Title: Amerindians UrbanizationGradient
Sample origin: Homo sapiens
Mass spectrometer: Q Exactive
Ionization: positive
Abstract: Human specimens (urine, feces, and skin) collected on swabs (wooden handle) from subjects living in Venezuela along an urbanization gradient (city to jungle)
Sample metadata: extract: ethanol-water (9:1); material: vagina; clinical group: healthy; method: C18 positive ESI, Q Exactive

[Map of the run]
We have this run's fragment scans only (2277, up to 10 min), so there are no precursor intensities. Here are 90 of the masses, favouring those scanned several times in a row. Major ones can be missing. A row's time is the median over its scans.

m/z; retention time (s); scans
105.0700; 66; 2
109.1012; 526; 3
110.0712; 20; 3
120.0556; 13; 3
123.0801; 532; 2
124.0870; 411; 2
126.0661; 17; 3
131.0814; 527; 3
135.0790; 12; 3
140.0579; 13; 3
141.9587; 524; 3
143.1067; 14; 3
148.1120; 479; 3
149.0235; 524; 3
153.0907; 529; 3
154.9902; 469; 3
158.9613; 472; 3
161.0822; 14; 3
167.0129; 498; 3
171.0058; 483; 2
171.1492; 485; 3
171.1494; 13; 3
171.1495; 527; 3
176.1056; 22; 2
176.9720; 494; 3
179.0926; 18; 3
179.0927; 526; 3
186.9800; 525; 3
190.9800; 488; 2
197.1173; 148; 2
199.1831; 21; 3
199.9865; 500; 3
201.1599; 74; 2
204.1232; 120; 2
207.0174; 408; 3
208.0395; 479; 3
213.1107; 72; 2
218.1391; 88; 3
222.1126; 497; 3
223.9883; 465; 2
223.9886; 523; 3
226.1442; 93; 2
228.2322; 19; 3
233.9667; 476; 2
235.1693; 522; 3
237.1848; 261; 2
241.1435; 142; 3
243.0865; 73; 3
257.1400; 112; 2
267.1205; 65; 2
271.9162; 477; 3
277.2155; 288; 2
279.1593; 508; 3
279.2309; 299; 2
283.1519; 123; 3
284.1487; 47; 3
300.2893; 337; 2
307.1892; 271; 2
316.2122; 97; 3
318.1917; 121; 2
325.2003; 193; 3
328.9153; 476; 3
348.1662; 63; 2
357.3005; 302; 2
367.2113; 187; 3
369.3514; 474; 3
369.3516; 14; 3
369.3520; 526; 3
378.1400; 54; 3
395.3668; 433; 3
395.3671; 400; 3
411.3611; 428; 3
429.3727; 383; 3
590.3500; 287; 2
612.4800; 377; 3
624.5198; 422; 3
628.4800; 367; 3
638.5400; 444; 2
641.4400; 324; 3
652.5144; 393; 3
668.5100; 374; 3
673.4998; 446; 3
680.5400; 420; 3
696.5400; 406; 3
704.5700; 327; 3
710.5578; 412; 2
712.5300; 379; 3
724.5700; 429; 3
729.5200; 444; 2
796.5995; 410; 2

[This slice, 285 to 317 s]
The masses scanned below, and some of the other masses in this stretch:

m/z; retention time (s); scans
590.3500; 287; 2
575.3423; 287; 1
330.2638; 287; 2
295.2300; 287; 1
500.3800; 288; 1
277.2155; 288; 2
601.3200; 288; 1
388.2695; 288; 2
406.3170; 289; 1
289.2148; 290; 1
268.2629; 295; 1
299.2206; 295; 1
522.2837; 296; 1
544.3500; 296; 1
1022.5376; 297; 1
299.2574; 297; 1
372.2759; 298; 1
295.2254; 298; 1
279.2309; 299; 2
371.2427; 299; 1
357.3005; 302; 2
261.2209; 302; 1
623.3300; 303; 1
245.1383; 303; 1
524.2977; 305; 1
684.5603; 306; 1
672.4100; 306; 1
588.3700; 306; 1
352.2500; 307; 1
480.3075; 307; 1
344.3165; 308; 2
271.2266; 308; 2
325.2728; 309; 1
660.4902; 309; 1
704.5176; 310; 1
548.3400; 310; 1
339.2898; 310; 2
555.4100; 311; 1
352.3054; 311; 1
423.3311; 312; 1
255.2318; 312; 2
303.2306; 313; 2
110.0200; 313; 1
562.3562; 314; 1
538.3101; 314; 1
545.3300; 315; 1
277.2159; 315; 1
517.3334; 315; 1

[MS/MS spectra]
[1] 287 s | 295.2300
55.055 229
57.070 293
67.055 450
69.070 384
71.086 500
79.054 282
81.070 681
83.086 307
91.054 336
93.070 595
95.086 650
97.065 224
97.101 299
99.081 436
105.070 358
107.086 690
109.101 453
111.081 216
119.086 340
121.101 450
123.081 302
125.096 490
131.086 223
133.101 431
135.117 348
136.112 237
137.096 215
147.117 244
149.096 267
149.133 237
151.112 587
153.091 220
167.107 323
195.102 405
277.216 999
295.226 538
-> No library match. Formula: undetermined. By mass alone: 95.086 C7H11+, 93.070 C7H9+, 91.054 C7H7+, 83.086 C6H11+, 81.070 C6H9+, 79.054 C6H7+, 71.086 C5H11+, 69.070 C5H9+, 67.055 C5H7+, 57.070 C4H9+, 55.055 C4H7+. Commonly read as 91.054 (benzyl or tropylium), though other structures fit.

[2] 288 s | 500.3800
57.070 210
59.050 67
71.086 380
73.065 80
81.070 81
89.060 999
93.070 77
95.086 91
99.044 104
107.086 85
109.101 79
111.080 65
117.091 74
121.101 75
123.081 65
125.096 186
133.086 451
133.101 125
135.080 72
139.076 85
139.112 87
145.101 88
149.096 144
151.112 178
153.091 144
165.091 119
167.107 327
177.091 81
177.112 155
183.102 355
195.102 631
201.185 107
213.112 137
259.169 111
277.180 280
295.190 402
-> Ion C24H54NO9+, likely [M+NH4]+ of C24H50O9; structure open. Estimated probability 0.71.
Ranked candidates for C24H50O9 [M+NH4]+:
- CCCCCCCCOCCOCCOCCOCCOCCOCCOCCOCCO 36%
- none of these 64%
Peak formulas, by exact mass:
- 57.070 = C4H9+
- 59.050 = C3H7O+
- 71.086 = C5H11+
- 73.065 = C4H9O+
- 81.070 = C6H9+
- 89.060 = C4H9O2+
- 93.070 = C7H9+
- 95.086 = C7H11+
- 99.044 = C5H7O2+
- 107.086 = C8H11+
- 109.101 = C8H13+
- 111.080 = C7H11O+
- 117.091 = C6H13O2+
- 135.080 = C9H11O+
- 139.076 = C8H11O2+
- 139.112 = C9H15O+
- 145.101 = C11H13+
- 149.096 = C10H13O+
- 151.112 = C10H15O+
- 153.091 = C9H13O2+
- 165.091 = C10H13O2+
- 167.107 = C10H15O2+
- 177.091 = C11H13O2+
- 177.112 = C8H17O4+
- 183.102 = C10H15O3+
- 195.102 = C11H15O3+
- 201.185 = C12H25O2+
- 213.112 = C11H17O4+
- 259.169 = C17H23O2+

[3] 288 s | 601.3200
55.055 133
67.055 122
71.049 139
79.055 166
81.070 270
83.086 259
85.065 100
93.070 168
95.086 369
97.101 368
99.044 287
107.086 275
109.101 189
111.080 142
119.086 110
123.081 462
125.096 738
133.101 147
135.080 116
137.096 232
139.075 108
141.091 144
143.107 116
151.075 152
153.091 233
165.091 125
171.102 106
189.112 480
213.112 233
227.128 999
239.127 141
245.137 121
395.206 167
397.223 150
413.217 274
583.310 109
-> Ion C30H49O12+, likely [M+H]+ of C30H48O12; structure open. A better scan would help confirm this. Estimated probability 0.81.
Peak formulas, by exact mass:
- 55.055 = C4H7+
- 67.055 = C5H7+
- 71.049 = C4H7O+
- 79.055 = C6H7+
- 81.070 = C6H9+
- 83.086 = C6H11+
- 85.065 = C5H9O+
- 93.070 = C7H9+
- 95.086 = C7H11+
- 97.101 = C7H13+
- 99.044 = C5H7O2+
- 107.086 = C8H11+
- 109.101 = C8H13+
- 111.080 = C7H11O+
- 119.086 = C9H11+
- 135.080 = C9H11O+
- 137.096 = C9H13O+
- 139.075 = C8H11O2+
- 141.091 = C8H13O2+
- 143.107 = C8H15O2+
- 151.075 = C9H11O2+
- 153.091 = C9H13O2+
- 165.091 = C10H13O2+
- 171.102 = C9H15O3+
- 189.112 = C9H17O4+
- 213.112 = C11H17O4+
- 227.128 = C12H19O4+
- 239.127 = C13H19O4+
- 245.137 = C12H21O5+
- 395.206 = C21H31O7+
- 397.223 = C21H33O7+
- 413.217 = C21H33O8+ (loss of C9H16O4)
- 583.310 = C30H47O11+ (loss of H2O)

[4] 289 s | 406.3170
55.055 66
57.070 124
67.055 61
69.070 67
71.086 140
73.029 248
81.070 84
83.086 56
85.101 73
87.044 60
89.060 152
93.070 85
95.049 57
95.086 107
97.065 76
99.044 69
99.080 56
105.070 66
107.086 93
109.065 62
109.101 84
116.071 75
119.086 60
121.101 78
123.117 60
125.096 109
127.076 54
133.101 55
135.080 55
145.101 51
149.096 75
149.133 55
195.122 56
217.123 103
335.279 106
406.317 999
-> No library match. Ranked ion formulas (unconfirmed): C21H44NO6+ 0.70. If C21H44NO6+: assigned ions: 335.279 C18H39O5+, 217.123 C14H17O2+, 195.122 C8H19O5+, 149.133 C11H17+, 149.096 C10H13O+, 145.101 C11H13+, 135.080 C9H11O+, 127.076 C7H11O2+, 123.117 C9H15+, 119.086 C9H11+, 109.101 C8H13+, 109.065 C7H9O+, 107.086 C8H11+, 105.070 C8H9+, 99.080 C6H11O+, 99.044 C5H7O2+, 97.065 C6H9O+, 95.086 C7H11+, 95.049 C6H7O+, 93.070 C7H9+, 87.044 C4H7O2+, 85.101 C6H13+, 83.086 C6H11+, 81.070 C6H9+, 73.029 C3H5O2+, 71.086 C5H11+, 69.070 C5H9+, 67.055 C5H7+, 57.070 C4H9+, 55.055 C4H7+.

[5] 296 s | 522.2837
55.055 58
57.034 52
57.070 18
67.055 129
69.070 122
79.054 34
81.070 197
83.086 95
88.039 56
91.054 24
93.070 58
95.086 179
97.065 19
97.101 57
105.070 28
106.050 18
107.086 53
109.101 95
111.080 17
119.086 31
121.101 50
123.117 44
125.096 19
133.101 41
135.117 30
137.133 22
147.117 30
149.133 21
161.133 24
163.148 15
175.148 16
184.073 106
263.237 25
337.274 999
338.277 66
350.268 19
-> Likely the lipid LPS 18:2 (C24H44NO9P, [M+H]+). Estimated probability 0.85.
Peak formulas, by exact mass:
- 55.055 = C4H7+
- 57.034 = C3H5O+
- 67.055 = C5H7+
- 69.070 = C5H9+
- 81.070 = C6H9+
- 83.086 = C6H11+
- 88.039 = C3H6NO2+
- 93.070 = C7H9+
- 95.086 = C7H11+
- 97.101 = C7H13+
- 107.086 = C8H11+
- 109.101 = C8H13+
- 123.117 = C9H15+
- 184.073 = C5H15NO4P+
- 337.274 = C21H37O3+ (loss of C3H8NO6P)

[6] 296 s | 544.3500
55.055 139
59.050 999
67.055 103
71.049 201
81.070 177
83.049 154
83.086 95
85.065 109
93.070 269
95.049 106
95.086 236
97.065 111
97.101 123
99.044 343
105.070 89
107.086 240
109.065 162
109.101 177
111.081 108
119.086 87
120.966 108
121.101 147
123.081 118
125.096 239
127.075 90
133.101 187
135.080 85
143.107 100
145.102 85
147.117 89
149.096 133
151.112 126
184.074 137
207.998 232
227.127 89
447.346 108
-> Ion C28H50NO9+, likely [M+NH4]+ of C28H46O9; structure open. A better scan would help confirm this. Estimated probability 0.75.
Peak formulas, by exact mass:
- 55.055 = C4H7+
- 59.050 = C3H7O+
- 67.055 = C5H7+
- 71.049 = C4H7O+
- 81.070 = C6H9+
- 83.049 = C5H7O+
- 83.086 = C6H11+
- 85.065 = C5H9O+
- 93.070 = C7H9+
- 95.049 = C6H7O+
- 95.086 = C7H11+
- 97.065 = C6H9O+
- 97.101 = C7H13+
- 99.044 = C5H7O2+
- 105.070 = C8H9+
- 107.086 = C8H11+
- 109.065 = C7H9O+
- 109.101 = C8H13+
- 111.081 = C7H11O+
- 119.086 = C9H11+
- 127.075 = C7H11O2+
- 135.080 = C9H11O+
- 143.107 = C8H15O2+
- 145.102 = C11H13+
- 147.117 = C11H15+
- 149.096 = C10H13O+
- 151.112 = C10H15O+
- 227.127 = C12H19O4+

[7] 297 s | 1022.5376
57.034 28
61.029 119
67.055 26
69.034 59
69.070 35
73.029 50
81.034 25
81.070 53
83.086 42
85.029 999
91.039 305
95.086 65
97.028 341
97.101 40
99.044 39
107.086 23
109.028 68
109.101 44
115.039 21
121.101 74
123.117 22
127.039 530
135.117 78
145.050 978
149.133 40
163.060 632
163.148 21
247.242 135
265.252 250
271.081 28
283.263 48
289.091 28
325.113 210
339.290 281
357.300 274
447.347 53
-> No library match. Formula: undetermined. By mass alone: 135.117 C10H15+, 95.086 C7H11+, 91.039 C3H7O3+, 85.029 C4H5O2+, 81.070 C6H9+, 69.034 C4H5O+, 61.029 C2H5O2+.

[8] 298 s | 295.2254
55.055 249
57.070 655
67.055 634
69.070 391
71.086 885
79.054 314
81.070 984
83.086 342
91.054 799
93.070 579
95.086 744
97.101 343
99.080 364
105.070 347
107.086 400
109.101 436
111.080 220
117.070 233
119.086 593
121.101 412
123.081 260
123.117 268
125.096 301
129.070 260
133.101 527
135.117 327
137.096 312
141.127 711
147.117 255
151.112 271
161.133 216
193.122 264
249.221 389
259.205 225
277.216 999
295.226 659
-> Ion C18H31O3+, likely [M+H]+ of C18H30O3; structure open. Estimated probability 0.95. Likely class: Fatty Acyls.
Peak formulas, by exact mass:
- 55.055 = C4H7+
- 57.070 = C4H9+
- 67.055 = C5H7+
- 69.070 = C5H9+
- 71.086 = C5H11+
- 79.054 = C6H7+
- 81.070 = C6H9+
- 83.086 = C6H11+
- 91.054 = C7H7+
- 93.070 = C7H9+
- 95.086 = C7H11+
- 97.101 = C7H13+ (loss of C11H18O3)
- 99.080 = C6H11O+ (loss of C12H20O2)
- 105.070 = C8H9+ (loss of C10H22O3)
- 107.086 = C8H11+ (loss of C10H20O3)
- 109.101 = C8H13+ (loss of C10H18O3)
- 111.080 = C7H11O+ (loss of C11H20O2)
- 117.070 = C9H9+
- 119.086 = C9H11+ (loss of C9H20O3)
- 123.117 = C9H15+ (loss of C9H16O3)
- 129.070 = C10H9+
- 135.117 = C10H15+ (loss of C8H16O3)
- 137.096 = C9H13O+ (loss of C9H18O2)
- 141.127 = C9H17O+ (loss of C9H14O2)
- 147.117 = C11H15+ (loss of C7H16O3)
- 151.112 = C10H15O+ (loss of C8H16O2)
- 161.133 = C12H17+ (loss of C6H14O3)
- 193.122 = C12H17O2+ (loss of C6H14O)
- 249.221 = C17H29O+ (loss of CH2O2)
- 259.205 = C18H27O+ (loss of 2 H2O)
- 277.216 = C18H29O2+ (loss of H2O)
- 295.226 = C18H31O3+ precursor

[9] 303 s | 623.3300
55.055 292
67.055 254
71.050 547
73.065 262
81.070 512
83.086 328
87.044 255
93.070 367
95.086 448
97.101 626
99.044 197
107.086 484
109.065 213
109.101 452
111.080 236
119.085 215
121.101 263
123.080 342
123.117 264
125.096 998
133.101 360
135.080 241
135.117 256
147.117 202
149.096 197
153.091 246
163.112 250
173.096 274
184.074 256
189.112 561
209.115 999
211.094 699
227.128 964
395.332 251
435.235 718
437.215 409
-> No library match. Formula: undetermined. By mass alone: 147.117 C11H15+, 135.117 C10H15+, 123.117 C9H15+, 119.085 C9H11+, 109.101 C8H13+, 107.086 C8H11+, 99.044 C5H7O2+, 97.101 C7H13+, 95.086 C7H11+, 93.070 C7H9+, 87.044 C4H7O2+, 83.086 C6H11+, 81.070 C6H9+, 73.065 C4H9O+, 71.050 C4H7O+, 67.055 C5H7+, 55.055 C4H7+.

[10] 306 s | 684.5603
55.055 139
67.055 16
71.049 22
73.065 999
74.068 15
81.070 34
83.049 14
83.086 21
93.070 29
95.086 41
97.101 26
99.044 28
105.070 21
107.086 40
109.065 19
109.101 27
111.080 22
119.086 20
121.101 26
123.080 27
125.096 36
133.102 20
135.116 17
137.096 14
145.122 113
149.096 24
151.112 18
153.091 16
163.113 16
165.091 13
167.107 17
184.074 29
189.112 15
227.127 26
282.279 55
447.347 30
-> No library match. Formula: undetermined. By mass alone: 73.065 C4H9O+, 55.055 C4H7+.

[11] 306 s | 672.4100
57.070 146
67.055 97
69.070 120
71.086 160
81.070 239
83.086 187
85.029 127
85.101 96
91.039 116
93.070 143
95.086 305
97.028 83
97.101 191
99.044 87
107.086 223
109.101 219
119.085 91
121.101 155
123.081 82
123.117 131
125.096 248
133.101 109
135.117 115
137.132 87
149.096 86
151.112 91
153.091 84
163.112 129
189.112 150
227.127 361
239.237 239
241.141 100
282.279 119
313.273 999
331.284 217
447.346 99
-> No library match. Ranked ion formulas (unconfirmed): C38H58NO9+ 0.40. By mass alone: 137.132 C10H17+, 135.117 C10H15+, 123.117 C9H15+, 119.085 C9H11+, 109.101 C8H13+, 107.086 C8H11+, 97.101 C7H13+, 95.086 C7H11+, 93.070 C7H9+, 91.039 C3H7O3+, 85.101 C6H13+, 85.029 C4H5O2+, 83.086 C6H11+, 81.070 C6H9+, 71.086 C5H11+, 69.070 C5H9+, 67.055 C5H7+, 57.070 C4H9+.

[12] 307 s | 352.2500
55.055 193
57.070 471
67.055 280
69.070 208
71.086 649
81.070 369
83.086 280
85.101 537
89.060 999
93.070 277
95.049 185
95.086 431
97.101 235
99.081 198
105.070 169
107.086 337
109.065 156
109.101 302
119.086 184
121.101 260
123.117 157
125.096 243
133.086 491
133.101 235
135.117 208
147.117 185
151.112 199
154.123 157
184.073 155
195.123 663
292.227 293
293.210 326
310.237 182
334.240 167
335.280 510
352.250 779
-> Tentative composition C20H34NO4+. Estimated probability 0.63.
Peak formulas, by exact mass:
- 55.055 = C4H7+
- 57.070 = C4H9+
- 67.055 = C5H7+
- 69.070 = C5H9+
- 71.086 = C5H11+
- 81.070 = C6H9+
- 83.086 = C6H11+
- 85.101 = C6H13+
- 93.070 = C7H9+
- 95.049 = C6H7O+
- 95.086 = C7H11+
- 97.101 = C7H13+
- 99.081 = C6H11O+
- 105.070 = C8H9+
- 107.086 = C8H11+
- 109.065 = C7H9O+
- 109.101 = C8H13+
- 119.086 = C9H11+
- 123.117 = C9H15+
- 135.117 = C10H15+
- 147.117 = C11H15+
- 151.112 = C10H15O+
- 154.123 = C9H16NO+ (loss of C11H18O3)
- 292.227 = C18H30NO2+ (loss of C2H4O2)
- 293.210 = C18H29O3+ (loss of C2H5NO)
- 310.237 = C18H32NO3+ (loss of C2H2O)
- 352.250 = C20H34NO4+ precursor

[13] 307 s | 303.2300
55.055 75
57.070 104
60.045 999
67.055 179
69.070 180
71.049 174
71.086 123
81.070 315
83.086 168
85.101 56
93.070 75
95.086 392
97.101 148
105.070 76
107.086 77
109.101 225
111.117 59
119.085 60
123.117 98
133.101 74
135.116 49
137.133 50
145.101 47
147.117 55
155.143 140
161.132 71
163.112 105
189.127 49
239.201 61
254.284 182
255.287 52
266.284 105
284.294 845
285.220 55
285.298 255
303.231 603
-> Tentative composition C20H31O2+.

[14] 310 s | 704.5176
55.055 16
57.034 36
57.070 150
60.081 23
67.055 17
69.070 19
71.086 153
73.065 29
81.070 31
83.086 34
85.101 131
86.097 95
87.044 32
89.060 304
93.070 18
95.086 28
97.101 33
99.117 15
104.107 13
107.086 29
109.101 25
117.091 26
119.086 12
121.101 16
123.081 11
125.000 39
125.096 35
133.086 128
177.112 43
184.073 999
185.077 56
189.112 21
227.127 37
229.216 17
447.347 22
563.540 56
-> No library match. Formula: undetermined. By mass alone: 89.060 C4H9O2+, 86.097 C5H12N+, 85.101 C6H13+, 71.086 C5H11+, 57.070 C4H9+. Commonly read as 89.060 (polyethylene glycol unit), though other structures fit.

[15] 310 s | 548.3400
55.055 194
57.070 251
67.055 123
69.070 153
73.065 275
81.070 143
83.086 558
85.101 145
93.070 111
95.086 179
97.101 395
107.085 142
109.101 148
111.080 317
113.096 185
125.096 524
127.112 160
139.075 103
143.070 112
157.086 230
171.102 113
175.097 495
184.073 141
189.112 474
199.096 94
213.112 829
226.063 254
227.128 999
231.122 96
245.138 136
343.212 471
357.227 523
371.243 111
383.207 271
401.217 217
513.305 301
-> Tentatively CCCCCCCC(=O)OCC(COC(=O)CCC(=O)OC(C)CC(=O)O)OC(=O)CCCCCCC or a related isomer (C27H46O10, [M+NH4]+). Estimated probability 0.51.
Peak formulas, by exact mass:
- 55.055 = C4H7+
- 57.070 = C4H9+
- 67.055 = C5H7+
- 69.070 = C5H9+
- 73.065 = C4H9O+
- 81.070 = C6H9+
- 83.086 = C6H11+
- 85.101 = C6H13+
- 93.070 = C7H9+
- 95.086 = C7H11+
- 97.101 = C7H13+
- 107.085 = C8H11+
- 109.101 = C8H13+
- 111.080 = C7H11O+
- 113.096 = C7H13O+
- 127.112 = C8H15O+
- 139.075 = C8H11O2+
- 143.070 = C7H11O3+
- 157.086 = C8H13O3+
- 171.102 = C9H15O3+
- 175.097 = C8H15O4+
- 189.112 = C9H17O4+
- 199.096 = C10H15O4+
- 213.112 = C11H17O4+
- 226.063 = C14H10O3+•
- 227.128 = C12H19O4+
- 231.122 = C11H19O5+
- 245.138 = C12H21O5+
- 343.212 = C18H31O6+
- 357.227 = C19H33O6+ (loss of C8H17NO4)
- 371.243 = C20H35O6+ (loss of C7H15NO4)
- 401.217 = C20H33O8+ (loss of C7H17NO2)
- 513.305 = C27H45O9+ (loss of H2O + NH3)

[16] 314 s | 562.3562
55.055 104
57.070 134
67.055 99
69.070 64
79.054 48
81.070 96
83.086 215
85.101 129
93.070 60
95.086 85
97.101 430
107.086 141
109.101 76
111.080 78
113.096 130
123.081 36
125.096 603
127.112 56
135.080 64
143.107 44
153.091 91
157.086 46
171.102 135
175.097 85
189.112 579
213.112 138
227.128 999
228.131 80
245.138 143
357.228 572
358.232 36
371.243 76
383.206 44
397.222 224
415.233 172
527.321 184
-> Tentative composition C28H52NO10+.
Peak formulas, by exact mass:
- 55.055 = C4H7+
- 57.070 = C4H9+
- 67.055 = C5H7+
- 69.070 = C5H9+
- 79.054 = C6H7+
- 81.070 = C6H9+
- 83.086 = C6H11+
- 85.101 = C6H13+
- 93.070 = C7H9+
- 95.086 = C7H11+
- 97.101 = C7H13+
- 107.086 = C8H11+
- 109.101 = C8H13+
- 111.080 = C7H11O+
- 113.096 = C7H13O+
- 127.112 = C8H15O+
- 135.080 = C9H11O+
- 143.107 = C8H15O2+
- 153.091 = C9H13O2+
- 157.086 = C8H13O3+
- 171.102 = C9H15O3+
- 175.097 = C8H15O4+
- 189.112 = C9H17O4+
- 213.112 = C11H17O4+
- 227.128 = C12H19O4+
- 245.138 = C12H21O5+
- 357.228 = C19H33O6+
- 371.243 = C20H35O6+ (loss of C8H17NO4)
- 415.233 = C21H35O8+ (loss of C7H17NO2)
- 527.321 = C28H47O9+ (loss of H2O + NH3)

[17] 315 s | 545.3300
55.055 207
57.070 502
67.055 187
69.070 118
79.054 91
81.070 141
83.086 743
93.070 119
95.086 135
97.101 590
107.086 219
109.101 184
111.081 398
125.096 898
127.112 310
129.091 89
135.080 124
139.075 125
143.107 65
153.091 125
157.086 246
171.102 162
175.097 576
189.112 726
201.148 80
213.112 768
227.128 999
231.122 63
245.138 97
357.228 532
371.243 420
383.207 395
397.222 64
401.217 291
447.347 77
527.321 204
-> Tentative composition C28H49O10+.
Peak formulas, by exact mass:
- 55.055 = C4H7+
- 57.070 = C4H9+
- 67.055 = C5H7+
- 69.070 = C5H9+
- 79.054 = C6H7+
- 81.070 = C6H9+
- 83.086 = C6H11+
- 93.070 = C7H9+
- 95.086 = C7H11+
- 97.101 = C7H13+
- 107.086 = C8H11+
- 109.101 = C8H13+
- 111.081 = C7H11O+
- 127.112 = C8H15O+
- 129.091 = C7H13O2+
- 135.080 = C9H11O+
- 139.075 = C8H11O2+
- 143.107 = C8H15O2+
- 153.091 = C9H13O2+
- 157.086 = C8H13O3+
- 171.102 = C9H15O3+
- 175.097 = C8H15O4+
- 189.112 = C9H17O4+
- 201.148 = C11H21O3+
- 213.112 = C11H17O4+
- 227.128 = C12H19O4+
- 231.122 = C11H19O5+
- 245.138 = C12H21O5+
- 357.228 = C19H33O6+ (loss of C9H16O4)
- 371.243 = C20H35O6+ (loss of C8H14O4)
- 383.207 = C20H31O7+ (loss of C8H18O3)
- 397.222 = C21H33O7+ (loss of C7H16O3)
- 401.217 = C20H33O8+ (loss of C8H16O2)
- 527.321 = C28H47O9+ (loss of H2O)

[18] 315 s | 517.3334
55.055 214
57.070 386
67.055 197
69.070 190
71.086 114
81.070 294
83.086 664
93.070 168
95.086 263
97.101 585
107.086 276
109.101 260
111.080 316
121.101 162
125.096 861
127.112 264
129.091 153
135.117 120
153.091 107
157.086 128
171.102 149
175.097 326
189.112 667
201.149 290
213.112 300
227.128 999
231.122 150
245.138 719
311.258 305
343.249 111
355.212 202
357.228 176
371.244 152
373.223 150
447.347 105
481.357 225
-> Tentative composition C27H49O9+.
Peak formulas, by exact mass:
- 55.055 = C4H7+
- 57.070 = C4H9+
- 67.055 = C5H7+
- 69.070 = C5H9+
- 71.086 = C5H11+
- 81.070 = C6H9+
- 83.086 = C6H11+
- 93.070 = C7H9+
- 95.086 = C7H11+
- 97.101 = C7H13+
- 107.086 = C8H11+
- 109.101 = C8H13+
- 111.080 = C7H11O+
- 127.112 = C8H15O+
- 129.091 = C7H13O2+
- 135.117 = C10H15+
- 153.091 = C9H13O2+
- 157.086 = C8H13O3+
- 171.102 = C9H15O3+
- 175.097 = C8H15O4+
- 189.112 = C9H17O4+
- 201.149 = C11H21O3+
- 213.112 = C11H17O4+
- 227.128 = C12H19O4+
- 231.122 = C11H19O5+
- 245.138 = C12H21O5+
- 311.258 = C19H35O3+
- 343.249 = C19H35O5+ (loss of C8H14O4)
- 355.212 = C19H31O6+ (loss of C8H18O3)
- 357.228 = C19H33O6+ (loss of C8H16O3)
- 371.244 = C20H35O6+ (loss of C7H14O3)
- 373.223 = C19H33O7+ (loss of C8H16O2)

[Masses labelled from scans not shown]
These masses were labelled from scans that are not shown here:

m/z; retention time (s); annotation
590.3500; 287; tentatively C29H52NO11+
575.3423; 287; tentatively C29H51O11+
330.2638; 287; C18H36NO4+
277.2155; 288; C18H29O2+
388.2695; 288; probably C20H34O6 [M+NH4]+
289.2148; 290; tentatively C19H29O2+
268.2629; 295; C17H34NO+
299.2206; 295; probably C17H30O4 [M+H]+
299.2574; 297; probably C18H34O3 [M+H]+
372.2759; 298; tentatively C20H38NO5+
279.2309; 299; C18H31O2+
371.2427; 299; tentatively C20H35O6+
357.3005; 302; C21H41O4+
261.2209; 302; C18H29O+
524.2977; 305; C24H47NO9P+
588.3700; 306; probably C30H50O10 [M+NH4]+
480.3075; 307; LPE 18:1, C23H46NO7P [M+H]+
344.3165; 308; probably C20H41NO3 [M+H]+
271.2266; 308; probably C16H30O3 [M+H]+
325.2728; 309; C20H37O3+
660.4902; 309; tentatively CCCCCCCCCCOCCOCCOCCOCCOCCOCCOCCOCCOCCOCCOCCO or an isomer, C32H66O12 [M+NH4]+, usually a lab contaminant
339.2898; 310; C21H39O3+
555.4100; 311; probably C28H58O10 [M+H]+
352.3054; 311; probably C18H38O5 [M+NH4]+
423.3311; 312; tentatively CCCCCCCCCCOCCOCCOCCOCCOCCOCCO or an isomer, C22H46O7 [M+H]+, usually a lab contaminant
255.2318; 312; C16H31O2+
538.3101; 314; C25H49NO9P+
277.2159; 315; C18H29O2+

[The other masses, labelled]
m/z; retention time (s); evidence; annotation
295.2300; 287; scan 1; no label
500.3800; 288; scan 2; probably C24H50O9 [M+NH4]+
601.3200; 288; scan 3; probably C30H48O12 [M+H]+
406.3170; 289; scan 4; no label
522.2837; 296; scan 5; likely LPS 18:2, C24H44NO9P [M+H]+
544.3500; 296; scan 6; probably C28H46O9 [M+NH4]+
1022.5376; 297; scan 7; no label
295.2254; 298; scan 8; probably C18H30O3 [M+H]+
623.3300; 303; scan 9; no label
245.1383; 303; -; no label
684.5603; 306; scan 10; no label
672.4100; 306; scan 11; no label
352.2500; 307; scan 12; tentatively C20H34NO4+
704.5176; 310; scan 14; no label
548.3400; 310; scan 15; tentatively CCCCCCCC(=O)OCC(COC(=O)CCC(=O)OC(C)CC(=O)O)OC(=O)CCCCCCC or an isomer, C27H46O10 [M+NH4]+
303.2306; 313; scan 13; tentatively C20H31O2+
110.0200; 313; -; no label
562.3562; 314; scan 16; tentatively C28H52NO10+
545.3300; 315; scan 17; tentatively C28H49O10+
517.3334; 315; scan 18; tentatively C27H49O9+